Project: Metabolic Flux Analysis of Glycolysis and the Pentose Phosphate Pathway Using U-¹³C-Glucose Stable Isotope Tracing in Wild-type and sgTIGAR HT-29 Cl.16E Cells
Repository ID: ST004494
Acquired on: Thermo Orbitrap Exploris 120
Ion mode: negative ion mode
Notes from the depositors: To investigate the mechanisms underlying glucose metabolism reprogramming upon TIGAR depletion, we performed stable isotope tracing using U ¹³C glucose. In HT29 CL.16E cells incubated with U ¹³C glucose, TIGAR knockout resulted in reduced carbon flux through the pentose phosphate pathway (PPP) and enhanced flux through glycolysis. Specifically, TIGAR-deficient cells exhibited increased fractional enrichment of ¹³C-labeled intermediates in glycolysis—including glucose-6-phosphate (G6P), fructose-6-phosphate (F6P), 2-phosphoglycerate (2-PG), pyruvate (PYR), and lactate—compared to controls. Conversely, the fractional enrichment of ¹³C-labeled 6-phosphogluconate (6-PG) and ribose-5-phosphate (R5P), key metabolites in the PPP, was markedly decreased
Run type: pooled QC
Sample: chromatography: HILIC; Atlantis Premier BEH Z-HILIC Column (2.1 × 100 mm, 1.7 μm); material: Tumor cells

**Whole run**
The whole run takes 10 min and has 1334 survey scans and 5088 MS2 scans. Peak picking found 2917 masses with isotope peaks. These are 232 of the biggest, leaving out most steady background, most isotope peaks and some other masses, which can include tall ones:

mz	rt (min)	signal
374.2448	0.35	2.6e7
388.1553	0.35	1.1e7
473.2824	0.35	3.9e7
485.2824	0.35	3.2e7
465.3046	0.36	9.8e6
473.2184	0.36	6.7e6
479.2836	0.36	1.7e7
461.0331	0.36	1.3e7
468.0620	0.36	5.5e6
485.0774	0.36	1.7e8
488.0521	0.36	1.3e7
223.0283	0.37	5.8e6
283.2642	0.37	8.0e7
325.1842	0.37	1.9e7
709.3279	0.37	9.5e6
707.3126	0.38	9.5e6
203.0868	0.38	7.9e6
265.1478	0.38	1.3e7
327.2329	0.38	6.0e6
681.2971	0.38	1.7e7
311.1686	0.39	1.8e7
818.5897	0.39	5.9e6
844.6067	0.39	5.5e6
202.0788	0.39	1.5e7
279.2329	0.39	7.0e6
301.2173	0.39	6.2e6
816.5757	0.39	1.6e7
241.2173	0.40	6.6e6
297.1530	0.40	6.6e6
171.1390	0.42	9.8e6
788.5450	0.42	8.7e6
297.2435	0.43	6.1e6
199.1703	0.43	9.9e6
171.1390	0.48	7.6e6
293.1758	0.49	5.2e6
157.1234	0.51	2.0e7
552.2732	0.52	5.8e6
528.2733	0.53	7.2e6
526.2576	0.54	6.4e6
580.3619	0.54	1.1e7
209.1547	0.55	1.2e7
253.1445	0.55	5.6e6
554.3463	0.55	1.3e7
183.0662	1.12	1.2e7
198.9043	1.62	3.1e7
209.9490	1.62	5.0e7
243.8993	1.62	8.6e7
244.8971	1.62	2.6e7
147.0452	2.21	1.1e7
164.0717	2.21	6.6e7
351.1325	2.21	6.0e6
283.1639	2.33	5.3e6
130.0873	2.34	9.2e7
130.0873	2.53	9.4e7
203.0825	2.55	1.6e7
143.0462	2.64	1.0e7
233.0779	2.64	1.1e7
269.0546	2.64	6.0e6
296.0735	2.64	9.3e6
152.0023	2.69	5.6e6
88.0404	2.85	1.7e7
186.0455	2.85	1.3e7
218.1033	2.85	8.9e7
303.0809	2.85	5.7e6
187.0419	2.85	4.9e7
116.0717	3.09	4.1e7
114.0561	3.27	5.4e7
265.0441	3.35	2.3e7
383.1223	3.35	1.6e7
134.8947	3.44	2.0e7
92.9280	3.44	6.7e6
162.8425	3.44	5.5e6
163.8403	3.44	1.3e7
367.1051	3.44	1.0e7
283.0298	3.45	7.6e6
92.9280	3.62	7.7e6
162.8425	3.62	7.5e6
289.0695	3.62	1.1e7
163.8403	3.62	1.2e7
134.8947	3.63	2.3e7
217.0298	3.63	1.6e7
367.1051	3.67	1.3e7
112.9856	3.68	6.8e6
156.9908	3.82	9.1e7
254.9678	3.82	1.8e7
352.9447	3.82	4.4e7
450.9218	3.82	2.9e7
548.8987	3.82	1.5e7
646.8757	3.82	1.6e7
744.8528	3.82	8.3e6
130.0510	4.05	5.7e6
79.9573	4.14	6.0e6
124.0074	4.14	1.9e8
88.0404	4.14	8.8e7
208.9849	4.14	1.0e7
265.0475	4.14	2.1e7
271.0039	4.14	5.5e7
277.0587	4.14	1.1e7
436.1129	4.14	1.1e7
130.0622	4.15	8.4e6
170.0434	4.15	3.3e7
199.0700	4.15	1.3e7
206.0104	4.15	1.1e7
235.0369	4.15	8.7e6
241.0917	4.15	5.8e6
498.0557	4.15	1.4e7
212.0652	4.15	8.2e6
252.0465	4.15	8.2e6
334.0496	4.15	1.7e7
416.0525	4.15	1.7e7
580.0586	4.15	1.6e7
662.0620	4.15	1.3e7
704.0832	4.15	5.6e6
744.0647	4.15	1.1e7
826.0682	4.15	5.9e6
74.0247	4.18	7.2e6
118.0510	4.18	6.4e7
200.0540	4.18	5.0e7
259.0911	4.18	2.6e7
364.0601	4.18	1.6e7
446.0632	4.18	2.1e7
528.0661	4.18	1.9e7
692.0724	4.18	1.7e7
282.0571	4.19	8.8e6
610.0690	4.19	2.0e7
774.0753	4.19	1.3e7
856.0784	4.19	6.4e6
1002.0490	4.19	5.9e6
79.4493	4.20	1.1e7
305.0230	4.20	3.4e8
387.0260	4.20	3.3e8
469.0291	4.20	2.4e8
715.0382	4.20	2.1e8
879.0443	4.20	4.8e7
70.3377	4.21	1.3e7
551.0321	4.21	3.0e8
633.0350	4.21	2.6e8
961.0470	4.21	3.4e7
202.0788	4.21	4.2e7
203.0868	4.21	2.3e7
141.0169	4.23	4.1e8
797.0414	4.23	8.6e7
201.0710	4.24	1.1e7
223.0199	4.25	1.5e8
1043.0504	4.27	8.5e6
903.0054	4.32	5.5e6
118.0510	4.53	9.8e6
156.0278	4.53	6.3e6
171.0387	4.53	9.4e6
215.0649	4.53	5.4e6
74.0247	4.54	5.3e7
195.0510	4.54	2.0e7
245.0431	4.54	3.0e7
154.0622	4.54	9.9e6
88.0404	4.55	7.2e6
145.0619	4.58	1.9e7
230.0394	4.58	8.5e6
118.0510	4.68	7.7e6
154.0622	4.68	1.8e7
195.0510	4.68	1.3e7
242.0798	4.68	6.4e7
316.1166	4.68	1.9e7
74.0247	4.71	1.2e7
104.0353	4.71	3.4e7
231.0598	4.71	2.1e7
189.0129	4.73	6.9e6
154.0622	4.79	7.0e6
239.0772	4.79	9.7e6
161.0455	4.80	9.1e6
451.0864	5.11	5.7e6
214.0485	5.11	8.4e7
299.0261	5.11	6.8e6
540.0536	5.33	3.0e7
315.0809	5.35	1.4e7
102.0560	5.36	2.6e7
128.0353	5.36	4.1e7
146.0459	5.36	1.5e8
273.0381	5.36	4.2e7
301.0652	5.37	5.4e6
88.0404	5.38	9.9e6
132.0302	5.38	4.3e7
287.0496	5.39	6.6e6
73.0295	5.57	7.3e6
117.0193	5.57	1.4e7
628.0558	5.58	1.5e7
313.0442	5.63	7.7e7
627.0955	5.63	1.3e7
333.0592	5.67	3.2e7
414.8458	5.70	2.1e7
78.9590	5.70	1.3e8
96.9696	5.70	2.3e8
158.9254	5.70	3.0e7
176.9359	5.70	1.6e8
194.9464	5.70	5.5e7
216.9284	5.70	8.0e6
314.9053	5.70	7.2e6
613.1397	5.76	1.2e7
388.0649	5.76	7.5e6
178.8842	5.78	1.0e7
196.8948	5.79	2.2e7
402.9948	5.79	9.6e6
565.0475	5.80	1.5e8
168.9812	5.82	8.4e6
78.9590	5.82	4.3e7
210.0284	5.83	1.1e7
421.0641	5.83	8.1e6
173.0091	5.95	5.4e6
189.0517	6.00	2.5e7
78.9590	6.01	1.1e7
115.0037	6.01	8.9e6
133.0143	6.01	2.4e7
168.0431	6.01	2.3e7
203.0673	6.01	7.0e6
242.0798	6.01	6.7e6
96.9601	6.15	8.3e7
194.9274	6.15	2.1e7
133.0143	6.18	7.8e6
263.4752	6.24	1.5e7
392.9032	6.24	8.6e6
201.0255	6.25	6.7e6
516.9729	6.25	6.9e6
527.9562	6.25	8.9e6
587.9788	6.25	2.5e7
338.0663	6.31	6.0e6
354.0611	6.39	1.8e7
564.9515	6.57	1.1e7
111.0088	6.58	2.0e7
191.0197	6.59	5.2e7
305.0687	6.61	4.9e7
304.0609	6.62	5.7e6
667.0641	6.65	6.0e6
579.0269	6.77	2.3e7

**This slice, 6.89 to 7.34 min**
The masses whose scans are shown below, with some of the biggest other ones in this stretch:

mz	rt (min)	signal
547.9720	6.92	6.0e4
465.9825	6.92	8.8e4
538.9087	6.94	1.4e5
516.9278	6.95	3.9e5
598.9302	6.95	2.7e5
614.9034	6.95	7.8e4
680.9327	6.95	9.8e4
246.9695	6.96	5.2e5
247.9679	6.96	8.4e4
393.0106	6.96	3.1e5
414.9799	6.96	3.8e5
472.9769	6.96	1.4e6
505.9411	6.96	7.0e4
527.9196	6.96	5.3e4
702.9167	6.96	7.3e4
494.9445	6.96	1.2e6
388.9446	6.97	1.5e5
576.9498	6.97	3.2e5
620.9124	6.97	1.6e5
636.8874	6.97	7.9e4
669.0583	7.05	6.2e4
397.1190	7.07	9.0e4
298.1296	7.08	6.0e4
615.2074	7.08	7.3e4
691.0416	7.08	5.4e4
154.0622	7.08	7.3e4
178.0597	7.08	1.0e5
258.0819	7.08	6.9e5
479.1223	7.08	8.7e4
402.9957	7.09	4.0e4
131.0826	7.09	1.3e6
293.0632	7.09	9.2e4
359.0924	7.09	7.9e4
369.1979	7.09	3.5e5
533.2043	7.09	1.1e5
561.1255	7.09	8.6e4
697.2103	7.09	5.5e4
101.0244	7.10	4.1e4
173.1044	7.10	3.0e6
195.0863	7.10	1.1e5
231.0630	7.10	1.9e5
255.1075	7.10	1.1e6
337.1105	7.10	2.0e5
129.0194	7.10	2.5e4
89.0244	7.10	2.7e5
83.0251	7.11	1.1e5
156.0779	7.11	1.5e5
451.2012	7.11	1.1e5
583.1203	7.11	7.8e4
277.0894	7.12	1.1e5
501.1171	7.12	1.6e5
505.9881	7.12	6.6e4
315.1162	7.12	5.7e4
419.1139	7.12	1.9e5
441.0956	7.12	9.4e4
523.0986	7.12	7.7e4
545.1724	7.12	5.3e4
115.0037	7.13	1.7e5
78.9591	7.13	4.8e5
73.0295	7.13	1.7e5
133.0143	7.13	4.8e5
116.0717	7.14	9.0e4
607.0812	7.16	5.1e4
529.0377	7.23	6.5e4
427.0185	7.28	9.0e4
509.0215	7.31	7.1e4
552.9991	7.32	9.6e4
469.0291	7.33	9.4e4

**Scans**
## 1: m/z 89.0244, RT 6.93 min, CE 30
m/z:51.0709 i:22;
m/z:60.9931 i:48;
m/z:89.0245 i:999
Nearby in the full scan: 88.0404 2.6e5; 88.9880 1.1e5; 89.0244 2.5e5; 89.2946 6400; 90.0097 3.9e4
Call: C3H5O3-; most likely C3H6O3 as [M-H]-. No structure assigned. This scan alone may not settle the call. Estimated probability 0.83.
Possible structures for C3H6O3 [M-H]- (probability):
  3-hydroxypropionic acid, O=C(O)CCO (0.44)
  Dihydroxyacetone, O=C(CO)CO (0.12)
  oxetane-2,2-diol, OC1(O)CCO1 (0.03)
  something else (0.41)
Peak assignments:
  89.0245: precursor
  60.9931: CHO3- (C2H4 lost)

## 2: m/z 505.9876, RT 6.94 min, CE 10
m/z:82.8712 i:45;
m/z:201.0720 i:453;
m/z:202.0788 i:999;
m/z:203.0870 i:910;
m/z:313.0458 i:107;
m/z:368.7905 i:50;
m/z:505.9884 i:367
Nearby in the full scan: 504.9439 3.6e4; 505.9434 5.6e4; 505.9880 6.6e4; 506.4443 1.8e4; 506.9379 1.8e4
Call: Reads as copper adduct ion (CuC13H18N3O12Cl-). Estimated probability 0.57. The spectrum may be mixed.

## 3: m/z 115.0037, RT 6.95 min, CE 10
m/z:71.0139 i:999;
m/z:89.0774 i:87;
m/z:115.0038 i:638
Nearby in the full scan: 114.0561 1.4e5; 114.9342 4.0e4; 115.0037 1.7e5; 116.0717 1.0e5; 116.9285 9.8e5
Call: Composition C4H3O4-; not identified further. This scan alone may not settle the call. Estimated probability 0.98.
Peak assignments:
  115.0038: precursor
  71.0139: C3H3O2- (CO2 lost)

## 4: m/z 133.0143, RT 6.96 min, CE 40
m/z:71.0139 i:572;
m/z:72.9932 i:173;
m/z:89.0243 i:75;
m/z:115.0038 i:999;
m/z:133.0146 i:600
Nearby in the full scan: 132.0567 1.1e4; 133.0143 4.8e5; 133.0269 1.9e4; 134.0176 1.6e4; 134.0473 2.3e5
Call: Composition C4H5O5-; not identified further. Estimated probability 1.00. Likely class: Hydroxy acids and derivatives.
Peak assignments:
  133.0146: precursor
  115.0038: C4H3O4- (H2O lost)
  89.0243: C3H5O3- (CO2 lost)
  72.9932: C2HO3- (C2H4O2 lost)
  71.0139: C3H3O2- (CH2O3 lost)

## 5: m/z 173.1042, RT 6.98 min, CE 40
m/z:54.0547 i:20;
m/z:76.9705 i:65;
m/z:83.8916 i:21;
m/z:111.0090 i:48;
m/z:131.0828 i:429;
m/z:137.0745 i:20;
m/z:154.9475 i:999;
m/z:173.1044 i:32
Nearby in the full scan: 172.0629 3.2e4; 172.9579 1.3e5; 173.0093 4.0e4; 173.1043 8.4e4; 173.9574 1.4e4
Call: Composition C6H13N4O2-; not identified further. This scan alone may not settle the call. Some main peaks are unassigned, so the spectrum may be mixed. The spectrum may be mixed.

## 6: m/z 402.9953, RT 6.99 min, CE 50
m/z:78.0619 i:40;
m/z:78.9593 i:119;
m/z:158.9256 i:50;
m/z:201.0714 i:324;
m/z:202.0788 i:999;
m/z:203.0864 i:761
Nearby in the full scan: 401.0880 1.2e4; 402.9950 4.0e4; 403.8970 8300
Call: Composition C9H13N2O12P2-; not identified further. This scan alone may not settle the call. Some main peaks are unassigned, so the spectrum may be mixed.

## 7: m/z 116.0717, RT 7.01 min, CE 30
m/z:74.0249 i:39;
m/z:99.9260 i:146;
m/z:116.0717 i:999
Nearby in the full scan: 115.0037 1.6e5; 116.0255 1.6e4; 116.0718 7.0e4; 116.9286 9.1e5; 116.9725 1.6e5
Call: Best ion formula, uncertain: C5H10NO2-.

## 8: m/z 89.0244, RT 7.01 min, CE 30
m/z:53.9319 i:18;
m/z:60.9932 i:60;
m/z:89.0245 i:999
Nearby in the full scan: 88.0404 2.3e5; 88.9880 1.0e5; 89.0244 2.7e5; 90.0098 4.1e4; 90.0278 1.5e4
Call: C3H5O3-; most likely C3H6O3 as [M-H]-. No structure assigned. This scan alone may not settle the call. Estimated probability 0.83.
Possible structures for C3H6O3 [M-H]- (probability):
  3-hydroxypropionic acid, O=C(O)CCO (0.44)
  Dihydroxyacetone, O=C(CO)CO (0.12)
  oxetane-2,2-diol, OC1(O)CCO1 (0.03)
  something else (0.41)
Peak assignments:
  89.0245: precursor
  60.9932: CHO3- (C2H4 lost)

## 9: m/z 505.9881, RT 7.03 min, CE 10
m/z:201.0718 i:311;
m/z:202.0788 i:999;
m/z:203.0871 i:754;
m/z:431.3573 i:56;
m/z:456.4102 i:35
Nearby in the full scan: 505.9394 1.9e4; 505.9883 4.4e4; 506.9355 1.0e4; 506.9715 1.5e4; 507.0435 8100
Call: Reads as copper adduct ion (CuC13H18N3O12Cl-). Estimated probability 0.57.

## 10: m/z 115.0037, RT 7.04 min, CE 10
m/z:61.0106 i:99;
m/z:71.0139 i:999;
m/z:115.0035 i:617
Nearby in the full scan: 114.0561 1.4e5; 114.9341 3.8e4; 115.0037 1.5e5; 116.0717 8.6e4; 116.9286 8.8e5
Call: Composition C4H3O4-; not identified further. This scan alone may not settle the call. Estimated probability 0.98.
Peak assignments:
  115.0035: precursor
  71.0139: C3H3O2- (CO2 lost)

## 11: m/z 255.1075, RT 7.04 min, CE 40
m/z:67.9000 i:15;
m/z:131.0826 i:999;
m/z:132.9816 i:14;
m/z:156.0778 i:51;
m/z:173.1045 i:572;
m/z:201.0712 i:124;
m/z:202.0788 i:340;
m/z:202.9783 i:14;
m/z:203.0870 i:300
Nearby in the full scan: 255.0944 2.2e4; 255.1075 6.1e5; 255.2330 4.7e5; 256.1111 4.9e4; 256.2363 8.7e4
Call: Elutes with scan 5, and the two masses fit one molecule, C6H14N4O2, as [M-H]- there and [M-H+CH3COONa]- here. Going by this scan only: By mass alone: 173.1045 C6H13N4O2-, 156.0778 C6H10N3O2-, 131.0826 C5H11N2O2-.

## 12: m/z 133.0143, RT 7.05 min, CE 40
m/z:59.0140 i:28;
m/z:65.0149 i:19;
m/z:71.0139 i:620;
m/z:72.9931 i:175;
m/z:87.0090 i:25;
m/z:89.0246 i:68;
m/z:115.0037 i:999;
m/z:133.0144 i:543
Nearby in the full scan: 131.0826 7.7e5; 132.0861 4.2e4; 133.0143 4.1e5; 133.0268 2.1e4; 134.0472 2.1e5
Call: Neutral formula C4H6O5 ([M-H]-); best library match Malic acid, SMILES O=C(O)CC(O)C(=O)O. Compound class: Organic acids and derivatives > Hydroxy acids and derivatives.
Peak assignments:
  133.0144: precursor
  115.0037: C4H3O4- (H2O lost)
  89.0246: C3H5O3- (CO2 lost)
  87.0090: C3H3O3- (CH2O2 lost)
  72.9931: C2HO3- (C2H4O2 lost)
  71.0139: C3H3O2- (CH2O3 lost)

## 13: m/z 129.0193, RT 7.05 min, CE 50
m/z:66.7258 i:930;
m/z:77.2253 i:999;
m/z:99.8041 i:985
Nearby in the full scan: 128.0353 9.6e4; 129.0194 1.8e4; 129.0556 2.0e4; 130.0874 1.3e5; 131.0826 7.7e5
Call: Composition C5H5O4-; not identified further. This scan alone may not settle the call. Some main peaks are unassigned, so the spectrum may be mixed. The spectrum may be mixed.

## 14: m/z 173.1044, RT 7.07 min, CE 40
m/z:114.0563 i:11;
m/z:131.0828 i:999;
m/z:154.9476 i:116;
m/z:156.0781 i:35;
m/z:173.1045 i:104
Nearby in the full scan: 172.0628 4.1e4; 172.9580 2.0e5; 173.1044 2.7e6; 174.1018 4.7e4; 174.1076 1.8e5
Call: C6H14N4O2, seen as [M-H]-; assigned to Arginine, NC(N)=NCCCC(N)C(=O)O. Estimated probability 0.92. Likely class: Carboxylic acids and derivatives.
Possible structures for C6H14N4O2 [M-H]- (probability):
  Arginine, NC(N)=NCCCC(N)C(=O)O (0.92)
  something else (0.08)
Peak assignments:
  173.1045: precursor
  131.0828: C5H11N2O2- (CH2N2 lost)

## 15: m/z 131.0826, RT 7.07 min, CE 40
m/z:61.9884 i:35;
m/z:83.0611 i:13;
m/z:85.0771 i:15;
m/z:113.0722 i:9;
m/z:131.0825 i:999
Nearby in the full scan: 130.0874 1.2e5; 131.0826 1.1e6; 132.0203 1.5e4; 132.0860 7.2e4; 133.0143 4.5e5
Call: Comes out with scan 14, whose fragments include this mass, so it may be a piece formed before the scan. Without that clue: Composition C5H11N2O2-; not identified further. Estimated probability 1.00.
Peak assignments:
  131.0825: precursor
  113.0722: C5H9N2O- (H2O lost)
  85.0771: C4H9N2- (CH2O2 lost)
  83.0611: C4H7N2- (CH4O2 lost)

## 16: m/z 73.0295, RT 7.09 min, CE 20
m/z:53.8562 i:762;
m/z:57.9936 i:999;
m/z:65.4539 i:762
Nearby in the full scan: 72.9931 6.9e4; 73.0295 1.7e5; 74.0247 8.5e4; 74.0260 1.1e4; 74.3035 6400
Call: Best ion formula, uncertain: C3H5O2-. Possibly formed in the source. Some main peaks are unassigned, so the spectrum may be mixed.

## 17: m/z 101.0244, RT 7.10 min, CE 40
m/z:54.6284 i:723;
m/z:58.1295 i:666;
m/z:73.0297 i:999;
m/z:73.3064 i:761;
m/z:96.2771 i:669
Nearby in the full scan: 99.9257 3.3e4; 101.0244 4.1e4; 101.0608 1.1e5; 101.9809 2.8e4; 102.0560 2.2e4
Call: Composition C4H5O3-; not identified further. This scan alone may not settle the call. The spectrum may be mixed.

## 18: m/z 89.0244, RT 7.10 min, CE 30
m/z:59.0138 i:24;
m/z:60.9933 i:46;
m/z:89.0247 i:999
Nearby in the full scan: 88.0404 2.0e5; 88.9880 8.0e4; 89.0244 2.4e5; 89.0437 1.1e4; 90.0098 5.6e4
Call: C3H5O3-; most likely C3H6O3 as [M-H]-. No structure assigned. Estimated probability 0.97.
Possible structures for C3H6O3 [M-H]- (probability):
  3-hydroxypropionic acid, O=C(O)CCO (0.15)
  Methoxyacetic acid, COCC(=O)O (0.07)
  Lactic acid, CC(O)C(=O)O (0.07)
  monoethyl carbonate, CCOC(=O)O (0.05)
  Dihydroxyacetone, O=C(CO)CO (0.05)
  something else (0.61)
Peak assignments:
  89.0247: precursor
  60.9933: CHO3- (C2H4 lost)
  59.0138: C2H3O2- (CH2O lost)

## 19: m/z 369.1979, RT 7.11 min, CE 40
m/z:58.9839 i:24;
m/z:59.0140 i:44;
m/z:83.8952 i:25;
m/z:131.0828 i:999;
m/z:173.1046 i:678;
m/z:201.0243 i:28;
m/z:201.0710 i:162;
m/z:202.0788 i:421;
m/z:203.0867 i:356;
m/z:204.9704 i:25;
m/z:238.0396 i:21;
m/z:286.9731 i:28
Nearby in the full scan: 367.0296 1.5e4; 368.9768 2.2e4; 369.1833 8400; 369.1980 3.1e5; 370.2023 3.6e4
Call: Elutes with scan 14, and the two masses fit one molecule, C6H14N4O2, as [M-H]- there and [2M+Na-2H]- here. From this scan alone: By mass alone: 173.1046 C6H13N4O2-, 131.0828 C5H11N2O2-.

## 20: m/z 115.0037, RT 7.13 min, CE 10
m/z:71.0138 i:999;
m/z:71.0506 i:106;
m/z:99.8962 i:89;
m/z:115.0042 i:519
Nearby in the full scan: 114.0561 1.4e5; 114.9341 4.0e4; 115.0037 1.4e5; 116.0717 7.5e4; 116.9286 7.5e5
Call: Composition C4H3O4-; not identified further. Estimated probability 1.00.
Peak assignments:
  115.0042: precursor
  71.0138: C3H3O2- (CO2 lost)

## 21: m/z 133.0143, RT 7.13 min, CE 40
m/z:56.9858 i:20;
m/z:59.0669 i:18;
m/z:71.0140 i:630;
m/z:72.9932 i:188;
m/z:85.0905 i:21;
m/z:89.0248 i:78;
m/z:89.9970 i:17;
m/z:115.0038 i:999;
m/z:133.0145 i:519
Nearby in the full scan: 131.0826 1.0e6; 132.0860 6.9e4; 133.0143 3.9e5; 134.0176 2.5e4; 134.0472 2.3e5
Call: Composition C4H5O5-; not identified further. Estimated probability 1.00. Likely class: Hydroxy acids and derivatives.
Peak assignments:
  133.0145: precursor
  115.0038: C4H3O4- (H2O lost)
  89.0248: C3H5O3- (CO2 lost)
  72.9932: C2HO3- (C2H4O2 lost)
  71.0140: C3H3O2- (CH2O3 lost)

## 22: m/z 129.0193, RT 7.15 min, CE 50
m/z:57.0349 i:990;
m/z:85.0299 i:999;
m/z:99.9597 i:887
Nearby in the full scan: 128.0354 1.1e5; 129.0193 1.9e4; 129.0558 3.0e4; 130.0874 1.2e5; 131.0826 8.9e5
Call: C5H5O4-; most likely C5H6O4 as [M-H]-. No structure assigned. Estimated probability 0.90.
Peak assignments:
  85.0299: C4H5O2- (CO2 lost)
  57.0349: C3H5O- (C2O3 lost)

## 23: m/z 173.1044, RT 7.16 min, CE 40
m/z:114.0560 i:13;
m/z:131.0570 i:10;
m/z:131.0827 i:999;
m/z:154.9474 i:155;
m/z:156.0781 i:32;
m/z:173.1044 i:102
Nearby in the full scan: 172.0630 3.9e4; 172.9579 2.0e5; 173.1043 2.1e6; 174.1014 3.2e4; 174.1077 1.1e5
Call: Composition C6H13N4O2-; not identified further. Estimated probability 1.00. Likely class: Carboxylic acids and derivatives.
Peak assignments:
  173.1044: precursor
  131.0827: C5H11N2O2- (CH2N2 lost)

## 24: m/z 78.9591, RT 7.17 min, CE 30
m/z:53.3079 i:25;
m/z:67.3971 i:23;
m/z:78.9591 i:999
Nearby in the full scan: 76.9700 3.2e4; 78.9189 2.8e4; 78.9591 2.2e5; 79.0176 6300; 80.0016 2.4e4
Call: Composition O3P-; not identified further. Possibly formed in the source.

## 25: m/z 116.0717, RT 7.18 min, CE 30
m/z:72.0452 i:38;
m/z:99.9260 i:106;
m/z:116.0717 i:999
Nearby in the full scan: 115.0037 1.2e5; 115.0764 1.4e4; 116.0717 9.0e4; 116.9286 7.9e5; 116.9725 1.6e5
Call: Best ion formula, uncertain: C5H10NO2-.

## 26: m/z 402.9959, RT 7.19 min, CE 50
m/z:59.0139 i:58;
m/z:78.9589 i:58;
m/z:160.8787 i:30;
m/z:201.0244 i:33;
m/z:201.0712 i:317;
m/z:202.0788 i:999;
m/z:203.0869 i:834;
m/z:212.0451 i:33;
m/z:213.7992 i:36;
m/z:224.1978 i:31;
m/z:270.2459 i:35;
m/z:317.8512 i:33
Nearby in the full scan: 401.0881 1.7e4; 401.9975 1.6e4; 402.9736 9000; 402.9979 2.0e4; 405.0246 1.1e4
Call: Composition C9H13N2O12P2-; not identified further. Some main peaks are unassigned, so the spectrum may be mixed.

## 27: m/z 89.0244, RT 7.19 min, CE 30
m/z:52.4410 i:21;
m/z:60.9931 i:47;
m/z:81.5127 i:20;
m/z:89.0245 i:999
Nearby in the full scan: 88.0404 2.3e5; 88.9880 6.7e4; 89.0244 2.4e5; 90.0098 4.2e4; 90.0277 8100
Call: C3H5O3-; most likely C3H6O3 as [M-H]-. No structure assigned. This scan alone may not settle the call. Estimated probability 0.90.
Possible structures for C3H6O3 [M-H]- (probability):
  3-hydroxypropionic acid, O=C(O)CCO (0.27)
  Methoxyacetic acid, COCC(=O)O (0.06)
  Lactic acid, CC(O)C(=O)O (0.06)
  monoethyl carbonate, CCOC(=O)O (0.04)
  Dihydroxyacetone, O=C(CO)CO (0.04)
  something else (0.53)
Peak assignments:
  89.0245: precursor
  60.9931: CHO3- (C2H4 lost)

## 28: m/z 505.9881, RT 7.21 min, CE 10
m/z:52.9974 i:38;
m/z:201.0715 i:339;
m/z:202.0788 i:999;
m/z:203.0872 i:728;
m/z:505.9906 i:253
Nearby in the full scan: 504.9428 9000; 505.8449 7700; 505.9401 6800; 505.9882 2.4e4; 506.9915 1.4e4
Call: Reads as copper adduct ion (CuC13H18N3O12Cl-). Estimated probability 0.57.

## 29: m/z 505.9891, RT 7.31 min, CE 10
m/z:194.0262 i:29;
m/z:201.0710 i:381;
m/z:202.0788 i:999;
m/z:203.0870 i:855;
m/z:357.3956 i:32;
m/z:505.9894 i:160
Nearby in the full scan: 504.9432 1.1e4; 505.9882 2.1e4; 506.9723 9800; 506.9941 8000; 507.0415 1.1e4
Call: Reads as copper adduct ion (CuC13H18N3O12Cl-). Estimated probability 0.57.

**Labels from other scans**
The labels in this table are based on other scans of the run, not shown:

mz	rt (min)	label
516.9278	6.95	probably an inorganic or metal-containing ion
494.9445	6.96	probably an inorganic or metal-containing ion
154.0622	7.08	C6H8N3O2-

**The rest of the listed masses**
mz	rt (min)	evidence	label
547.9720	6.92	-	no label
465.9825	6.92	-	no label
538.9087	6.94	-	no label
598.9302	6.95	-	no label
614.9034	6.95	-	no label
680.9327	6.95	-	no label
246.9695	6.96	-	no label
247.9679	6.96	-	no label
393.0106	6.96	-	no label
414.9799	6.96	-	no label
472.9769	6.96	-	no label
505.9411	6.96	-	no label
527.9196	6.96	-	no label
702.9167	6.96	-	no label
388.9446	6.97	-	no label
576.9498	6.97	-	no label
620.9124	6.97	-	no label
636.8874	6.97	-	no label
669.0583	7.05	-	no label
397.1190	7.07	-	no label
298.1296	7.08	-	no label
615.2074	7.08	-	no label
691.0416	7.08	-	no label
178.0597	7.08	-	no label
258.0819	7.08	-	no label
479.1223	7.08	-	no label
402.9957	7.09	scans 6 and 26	probably C9H13N2O12P2- (the spectrum may be mixed)
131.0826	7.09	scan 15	C5H11N2O2-
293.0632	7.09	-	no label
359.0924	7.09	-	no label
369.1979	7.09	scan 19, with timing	probably [2M+Na-2H]- of the molecule that gives 173.1044 (Arginine)
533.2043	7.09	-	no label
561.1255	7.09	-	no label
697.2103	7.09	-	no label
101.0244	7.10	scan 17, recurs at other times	probably C4H5O3- (the spectrum may be mixed) (perhaps background, or a peak's tail)
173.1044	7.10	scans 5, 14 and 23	Arginine, C6H14N4O2 [M-H]-
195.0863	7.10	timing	probably [M+Na-2H]- of the molecule that gives 173.1044 (Arginine)
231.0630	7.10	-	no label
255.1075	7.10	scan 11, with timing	probably [M-H+CH3COONa]- of the molecule that gives 173.1044 (Arginine)
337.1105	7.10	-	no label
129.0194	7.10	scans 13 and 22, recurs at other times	probably C5H6O4 [M-H]- (perhaps background, or a peak's tail)
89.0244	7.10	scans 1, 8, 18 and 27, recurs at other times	probably C3H6O3 [M-H]- (perhaps background, or a peak's tail)
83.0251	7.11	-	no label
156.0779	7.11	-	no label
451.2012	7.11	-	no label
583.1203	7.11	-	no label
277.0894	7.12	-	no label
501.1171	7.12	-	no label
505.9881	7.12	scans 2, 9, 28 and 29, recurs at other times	probably a copper adduct ion (perhaps background, or a peak's tail)
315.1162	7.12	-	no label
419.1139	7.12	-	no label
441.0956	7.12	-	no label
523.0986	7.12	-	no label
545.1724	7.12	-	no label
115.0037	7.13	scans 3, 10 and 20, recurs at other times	probably C4H3O4- (perhaps background, or a peak's tail)
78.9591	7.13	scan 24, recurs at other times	probably O3P- (perhaps background, or a peak's tail)
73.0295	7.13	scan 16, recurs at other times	tentatively C3H5O2- (the spectrum may be mixed) (perhaps background, or a peak's tail)
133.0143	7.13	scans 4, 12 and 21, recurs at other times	putatively Malic acid, C4H6O5 [M-H]- (perhaps background, or a peak's tail)
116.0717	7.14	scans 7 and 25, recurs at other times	tentatively C5H10NO2- (perhaps background, or a peak's tail)
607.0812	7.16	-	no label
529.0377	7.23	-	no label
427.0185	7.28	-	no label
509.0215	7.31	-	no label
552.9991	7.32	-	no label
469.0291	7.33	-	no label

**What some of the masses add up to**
- At 7.10 min, 4 masses probably come from one molecule, Arginine (C6H14N4O2): 173.1044 [M-H]-, 195.0863 [M+Na-2H]-, 255.1075 [M-H+CH3COONa]- and 369.1979 [2M+Na-2H]-.